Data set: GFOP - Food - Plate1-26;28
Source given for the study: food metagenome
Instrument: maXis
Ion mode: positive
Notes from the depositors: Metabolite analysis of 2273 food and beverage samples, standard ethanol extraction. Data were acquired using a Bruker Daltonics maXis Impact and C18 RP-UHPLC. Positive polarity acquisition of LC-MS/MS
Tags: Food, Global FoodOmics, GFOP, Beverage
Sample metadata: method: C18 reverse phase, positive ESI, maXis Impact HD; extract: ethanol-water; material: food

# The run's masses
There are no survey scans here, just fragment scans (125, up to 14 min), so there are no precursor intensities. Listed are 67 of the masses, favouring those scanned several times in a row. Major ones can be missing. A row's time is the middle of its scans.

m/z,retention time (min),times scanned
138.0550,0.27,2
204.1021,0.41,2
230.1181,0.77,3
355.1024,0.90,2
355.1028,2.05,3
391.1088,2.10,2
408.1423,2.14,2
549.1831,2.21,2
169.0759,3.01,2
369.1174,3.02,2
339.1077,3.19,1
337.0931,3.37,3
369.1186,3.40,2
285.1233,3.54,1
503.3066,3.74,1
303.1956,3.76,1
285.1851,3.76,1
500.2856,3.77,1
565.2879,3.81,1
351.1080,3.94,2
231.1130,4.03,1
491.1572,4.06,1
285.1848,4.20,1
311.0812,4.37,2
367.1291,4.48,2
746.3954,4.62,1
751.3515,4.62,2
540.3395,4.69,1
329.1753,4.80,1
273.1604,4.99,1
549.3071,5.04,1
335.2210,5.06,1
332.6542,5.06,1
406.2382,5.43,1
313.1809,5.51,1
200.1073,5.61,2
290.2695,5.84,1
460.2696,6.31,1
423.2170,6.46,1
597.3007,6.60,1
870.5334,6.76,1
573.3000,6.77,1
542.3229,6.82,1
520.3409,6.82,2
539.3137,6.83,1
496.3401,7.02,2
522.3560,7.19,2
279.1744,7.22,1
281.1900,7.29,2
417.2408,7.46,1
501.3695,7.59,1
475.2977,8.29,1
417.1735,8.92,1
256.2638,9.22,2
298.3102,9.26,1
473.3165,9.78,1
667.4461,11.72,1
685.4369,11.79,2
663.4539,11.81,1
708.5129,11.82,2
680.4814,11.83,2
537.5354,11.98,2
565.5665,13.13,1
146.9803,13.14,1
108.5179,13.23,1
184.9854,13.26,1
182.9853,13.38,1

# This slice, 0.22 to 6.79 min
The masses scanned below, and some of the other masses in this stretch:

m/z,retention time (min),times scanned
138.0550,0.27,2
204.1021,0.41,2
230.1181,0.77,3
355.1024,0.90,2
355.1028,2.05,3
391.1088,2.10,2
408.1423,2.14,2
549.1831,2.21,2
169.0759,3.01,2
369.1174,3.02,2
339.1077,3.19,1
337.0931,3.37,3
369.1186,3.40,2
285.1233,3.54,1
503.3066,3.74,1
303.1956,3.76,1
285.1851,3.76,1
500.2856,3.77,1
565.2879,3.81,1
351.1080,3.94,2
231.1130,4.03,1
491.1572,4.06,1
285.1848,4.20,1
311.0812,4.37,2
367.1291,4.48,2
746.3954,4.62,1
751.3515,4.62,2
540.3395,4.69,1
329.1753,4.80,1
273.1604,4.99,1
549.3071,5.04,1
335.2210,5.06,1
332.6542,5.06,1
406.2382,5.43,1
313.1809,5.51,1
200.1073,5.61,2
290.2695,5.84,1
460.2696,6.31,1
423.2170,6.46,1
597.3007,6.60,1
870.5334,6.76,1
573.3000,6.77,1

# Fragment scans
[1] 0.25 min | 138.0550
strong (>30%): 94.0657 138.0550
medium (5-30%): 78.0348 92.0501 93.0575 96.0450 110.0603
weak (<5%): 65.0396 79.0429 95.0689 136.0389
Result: The ion is C7H8NO2+. Confidence 1.00.
Peak formulas, by exact mass: 138.0550: C7H8NO2+ precursor | 110.0603: C6H8NO+ | 96.0450: C5H6NO+ | 94.0657: C6H8N+ | 93.0575: C6H7N+• | 92.0501: C6H6N+ | 78.0348: C5H4N+ | 65.0396: C5H5+

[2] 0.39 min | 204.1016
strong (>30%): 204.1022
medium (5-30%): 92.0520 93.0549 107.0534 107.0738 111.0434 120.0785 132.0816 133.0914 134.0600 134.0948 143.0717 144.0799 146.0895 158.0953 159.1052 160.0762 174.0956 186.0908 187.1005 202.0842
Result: Mass differences fit H2O to 186.0908, CH2O2 to 158.0953, C2H4O2 to 144.0799. Low-mass fragments fit 132.0816 C9H10N+.

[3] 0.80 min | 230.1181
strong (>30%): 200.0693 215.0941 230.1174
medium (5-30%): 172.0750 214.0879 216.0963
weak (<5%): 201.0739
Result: Best ion formula, uncertain: C14H16NO2+. This ion alone may not settle the call. Confidence 0.76.
Peak formulas, by exact mass: 230.1174: C14H16NO2+ precursor | 215.0941: C13H13NO2+• | 172.0750: C11H10NO+

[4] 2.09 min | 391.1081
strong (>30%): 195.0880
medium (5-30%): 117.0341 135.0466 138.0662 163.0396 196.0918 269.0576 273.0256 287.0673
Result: Low-mass fragments fit 138.0662 C6H8N3O+. Tentative formulas, best first: C17H19N4O5S+, score 0.34.

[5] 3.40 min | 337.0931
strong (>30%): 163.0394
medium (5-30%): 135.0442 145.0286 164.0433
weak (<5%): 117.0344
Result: Likely formula C16H16O8 ([M+H]+, ion C16H17O8+). Confidence 0.81.
Chance of each structure for C16H16O8 [M+H]+: Dactylifric acid, O=C(C=Cc1ccc(O)c(O)c1)OC1C=C(C(=O)O)CC(O)C1O 14% | 3-Caffeoylquinic acid lactone, O=C(C=Cc1ccc(O)c(O)c1)OC1CC2(O)CC(OC2=O)C1O 9% | 4-o-caffeoylshikimic acid, O=C(C=Cc1ccc(O)c(O)c1)OC1C(O)C=C(C(=O)O)CC1O 7% | O=C(C=Cc1ccc(O)c(O)c1)OC12CC(O)C(O)C(C1)OC2=O 5% | other 65%
Peak formulas, by exact mass: 163.0394: C9H7O3+ | 145.0286: C9H5O2+ | 135.0442: C8H7O2+ | 117.0344: C8H5O+

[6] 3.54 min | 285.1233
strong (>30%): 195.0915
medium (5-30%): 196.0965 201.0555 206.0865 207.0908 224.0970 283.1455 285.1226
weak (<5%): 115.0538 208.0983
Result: Likely formula C16H16N2O3 ([M+H]+, ion C16H17N2O3+). Confidence 0.90.
Chance of each structure for C16H16N2O3 [M+H]+: 5-(9H-pyrido[3,4-b]indol-1-yl)pent-4-ene-1,2,3-triol, OCC(O)C(O)C=Cc1nccc2c1[nH]c1ccccc12 34% | 4-benzo[g]quinoxalin-3-ylbutane-1,2,3-triol, OCC(O)C(O)Cc1cnc2cc3ccccc3cc2n1 20% | other 46%
Peak formulas, by exact mass: 285.1226: C16H17N2O3+ precursor | 201.0555: C12H9O3+ | 195.0915: C13H11N2+ | 115.0538: C9H7+

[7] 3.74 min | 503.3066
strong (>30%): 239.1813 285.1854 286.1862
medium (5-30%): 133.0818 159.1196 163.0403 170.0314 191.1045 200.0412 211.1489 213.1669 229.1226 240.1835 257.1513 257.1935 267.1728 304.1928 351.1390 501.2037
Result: The ion is C22H47O12+. A better scan would help confirm this. Some main peaks are unassigned, so the spectrum may be mixed.

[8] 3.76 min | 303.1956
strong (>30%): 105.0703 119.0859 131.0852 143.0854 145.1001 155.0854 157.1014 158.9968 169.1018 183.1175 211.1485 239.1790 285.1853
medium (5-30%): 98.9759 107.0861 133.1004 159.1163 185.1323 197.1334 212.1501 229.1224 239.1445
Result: The ion is C19H27O3+. Confidence 1.00.
Peak formulas, by exact mass: 285.1853: C19H25O2+ | 239.1790: C18H23+ | 229.1224: C15H17O2+ | 211.1485: C16H19+ | 197.1334: C15H17+ | 185.1323: C14H17+ | 183.1175: C14H15+ | 169.1018: C13H13+ | 159.1163: C12H15+ | 157.1014: C12H13+ | 155.0854: C12H11+ | 143.0854: C11H11+ | 131.0852: C10H11+ | 119.0859: C9H11+ | 107.0861: C8H11+ | 105.0703: C8H9+

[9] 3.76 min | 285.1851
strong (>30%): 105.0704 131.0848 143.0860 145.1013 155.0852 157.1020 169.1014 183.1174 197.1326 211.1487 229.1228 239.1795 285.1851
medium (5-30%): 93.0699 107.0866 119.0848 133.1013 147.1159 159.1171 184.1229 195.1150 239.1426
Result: The ion is C19H25O2+. Confidence 0.99.
Peak formulas, by exact mass: 285.1851: C19H25O2+ precursor | 239.1795: C18H23+ | 239.1426: C17H19O+ | 229.1228: C15H17O2+ | 211.1487: C16H19+ | 197.1326: C15H17+ | 183.1174: C14H15+ | 169.1014: C13H13+ | 159.1171: C12H15+ | 157.1020: C12H13+ | 155.0852: C12H11+ | 145.1013: C11H13+ | 143.0860: C11H11+ | 133.1013: C10H13+ | 131.0848: C10H11+ | 119.0848: C9H11+ | 107.0866: C8H11+ | 105.0704: C8H9+ | 93.0699: C7H9+

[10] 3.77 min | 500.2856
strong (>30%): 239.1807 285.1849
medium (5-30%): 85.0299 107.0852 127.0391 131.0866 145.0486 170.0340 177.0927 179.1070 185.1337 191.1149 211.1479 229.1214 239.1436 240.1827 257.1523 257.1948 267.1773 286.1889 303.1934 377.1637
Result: Formula C24H36F3N5O3 ([M+H]+), rings plus double bonds: 8. No structure assigned.
Peak formulas, by exact mass: 285.1849: C19H25O2+ | 267.1773: C13H25F2O3+ | 257.1948: C10H24F3N4+ | 257.1523: C15H20F3+ | 229.1214: C13H15N3O+• | 211.1479: C16H19+ | 191.1149: C6H15N4O3+ | 179.1070: C11H15O2+ | 177.0927: C8H14FO3+ | 127.0391: C6H7O3+ | 107.0852: C8H11+

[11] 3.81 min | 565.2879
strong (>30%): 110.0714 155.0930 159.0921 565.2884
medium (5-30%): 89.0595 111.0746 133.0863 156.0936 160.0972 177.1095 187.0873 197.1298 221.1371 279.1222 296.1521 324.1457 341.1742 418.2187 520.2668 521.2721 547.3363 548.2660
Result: Likely formula C28H36N8O5 ([M+H]+, ion C28H37N8O5+). Confidence 0.97.
Chance of each structure for C28H36N8O5 [M+H]+: CC(C)CC(NC(=O)C1CCC(=O)N1)C(=O)NC(Cc1c[nH]c2ccccc12)C(=O)NC(Cc1cnc[nH]1)C(N)=O (in silico) 12% | CCC(C)C(NC(=O)C1CCC(=O)N1)C(=O)NC(Cc1c[nH]c2ccccc12)C(=O)NC(Cc1cnc[nH]1)C(N)=O (in silico) 6% | other 82%
Peak formulas, by exact mass: 565.2884: C28H37N8O5+ precursor | 520.2668: C27H34N7O4+ | 418.2187: C19H28N7O4+ | 324.1457: C17H18N5O2+ | 279.1222: C15H19O5+ | 187.0873: C11H11N2O+ | 159.0921: C10H11N2+ | 155.0930: C6H11N4O+ | 110.0714: C5H8N3+

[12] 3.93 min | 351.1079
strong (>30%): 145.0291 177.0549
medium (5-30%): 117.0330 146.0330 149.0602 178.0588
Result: The ion is C17H19O8+. Confidence 1.00.
Peak formulas, by exact mass: 177.0549: C10H9O3+ | 149.0602: C9H9O2+ | 145.0291: C9H5O2+ | 117.0330: C8H5O+

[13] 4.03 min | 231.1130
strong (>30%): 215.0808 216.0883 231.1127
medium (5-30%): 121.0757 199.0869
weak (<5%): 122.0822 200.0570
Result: Likely formula C13H14N2O2 ([M+H]+, ion C13H15N2O2+).

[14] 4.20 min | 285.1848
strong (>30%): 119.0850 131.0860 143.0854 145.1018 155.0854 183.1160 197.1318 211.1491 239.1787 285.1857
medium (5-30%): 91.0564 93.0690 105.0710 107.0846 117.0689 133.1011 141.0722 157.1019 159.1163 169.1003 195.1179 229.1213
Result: The ion is C19H25O2+. Confidence 1.00.
Peak formulas, by exact mass: 285.1857: C19H25O2+ precursor | 211.1491: C16H19+ | 197.1318: C15H17+ | 195.1179: C15H15+ | 159.1163: C12H15+ | 157.1019: C12H13+ | 155.0854: C12H11+ | 145.1018: C11H13+ | 143.0854: C11H11+ | 133.1011: C10H13+ | 131.0860: C10H11+ | 119.0850: C9H11+ | 105.0710: C8H9+

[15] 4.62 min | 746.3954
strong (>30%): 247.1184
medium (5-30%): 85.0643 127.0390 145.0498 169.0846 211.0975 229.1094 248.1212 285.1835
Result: Low-mass fragments fit 145.0498 C6H9O4+, 127.0390 C6H7O3+.

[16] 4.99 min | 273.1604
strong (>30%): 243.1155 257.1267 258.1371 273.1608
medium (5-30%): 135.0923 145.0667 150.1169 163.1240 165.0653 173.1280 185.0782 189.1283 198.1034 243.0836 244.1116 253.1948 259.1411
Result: Best ion formula, uncertain: C16H21N2O2+.

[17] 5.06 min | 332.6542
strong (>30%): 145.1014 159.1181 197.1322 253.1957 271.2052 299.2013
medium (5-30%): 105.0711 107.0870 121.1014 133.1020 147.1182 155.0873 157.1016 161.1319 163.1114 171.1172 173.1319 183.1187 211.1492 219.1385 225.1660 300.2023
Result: Low-mass fragments fit 121.1014 C9H13+.

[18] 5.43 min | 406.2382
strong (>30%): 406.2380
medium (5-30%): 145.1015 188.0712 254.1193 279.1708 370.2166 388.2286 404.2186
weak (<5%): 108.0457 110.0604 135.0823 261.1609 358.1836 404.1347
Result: Best ion formula, uncertain: C26H32NO3+.

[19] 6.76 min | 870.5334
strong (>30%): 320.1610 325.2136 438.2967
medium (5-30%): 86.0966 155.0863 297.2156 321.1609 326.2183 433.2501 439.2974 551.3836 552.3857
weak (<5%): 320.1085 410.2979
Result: Best ion formula, uncertain: C45H72N7O10+. Confidence 0.64.
Peak formulas, by exact mass: 410.2979: C17H40N5O6+ | 321.1609: C20H21N2O2+ | 297.2156: C14H27N5O2+• | 155.0863: C12H11+ | 86.0966: C5H12N+

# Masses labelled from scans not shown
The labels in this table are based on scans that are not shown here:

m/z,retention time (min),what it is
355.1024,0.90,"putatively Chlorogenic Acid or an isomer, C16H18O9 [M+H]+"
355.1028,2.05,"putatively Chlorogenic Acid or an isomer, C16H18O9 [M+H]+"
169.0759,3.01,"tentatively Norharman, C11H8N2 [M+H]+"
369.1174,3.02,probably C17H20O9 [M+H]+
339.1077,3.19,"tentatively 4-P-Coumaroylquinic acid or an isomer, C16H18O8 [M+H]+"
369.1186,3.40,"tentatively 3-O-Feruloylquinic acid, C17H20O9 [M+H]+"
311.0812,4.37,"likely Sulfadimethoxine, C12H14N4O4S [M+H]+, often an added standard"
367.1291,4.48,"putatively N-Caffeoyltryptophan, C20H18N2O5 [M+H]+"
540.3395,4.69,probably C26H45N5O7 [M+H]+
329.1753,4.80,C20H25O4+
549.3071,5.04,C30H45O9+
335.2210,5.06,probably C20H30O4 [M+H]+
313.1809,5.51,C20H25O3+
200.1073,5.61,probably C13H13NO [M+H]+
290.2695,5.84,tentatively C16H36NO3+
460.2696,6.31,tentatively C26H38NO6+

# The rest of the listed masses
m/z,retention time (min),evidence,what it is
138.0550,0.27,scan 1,C7H8NO2+
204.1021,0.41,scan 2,unlabelled
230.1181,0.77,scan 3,tentatively C14H16NO2+
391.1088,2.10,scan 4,unlabelled
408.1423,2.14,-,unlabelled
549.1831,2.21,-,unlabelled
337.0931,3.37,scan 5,probably C16H16O8 [M+H]+
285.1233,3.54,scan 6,probably C16H16N2O3 [M+H]+
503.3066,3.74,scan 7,probably C22H47O12+ (the spectrum may be mixed)
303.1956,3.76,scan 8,C19H27O3+
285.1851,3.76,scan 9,C19H25O2+
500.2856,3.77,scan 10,probably C24H36F3N5O3 [M+H]+
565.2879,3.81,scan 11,probably C28H36N8O5 [M+H]+
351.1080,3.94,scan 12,C17H19O8+
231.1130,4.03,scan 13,probably C13H14N2O2 [M+H]+
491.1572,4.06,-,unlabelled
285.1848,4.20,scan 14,C19H25O2+
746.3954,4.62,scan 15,unlabelled
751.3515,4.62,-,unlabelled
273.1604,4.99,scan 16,tentatively C16H21N2O2+
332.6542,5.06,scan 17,unlabelled
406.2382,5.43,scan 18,tentatively C26H32NO3+
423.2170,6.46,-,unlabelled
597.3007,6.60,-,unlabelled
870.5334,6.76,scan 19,tentatively C45H72N7O10+
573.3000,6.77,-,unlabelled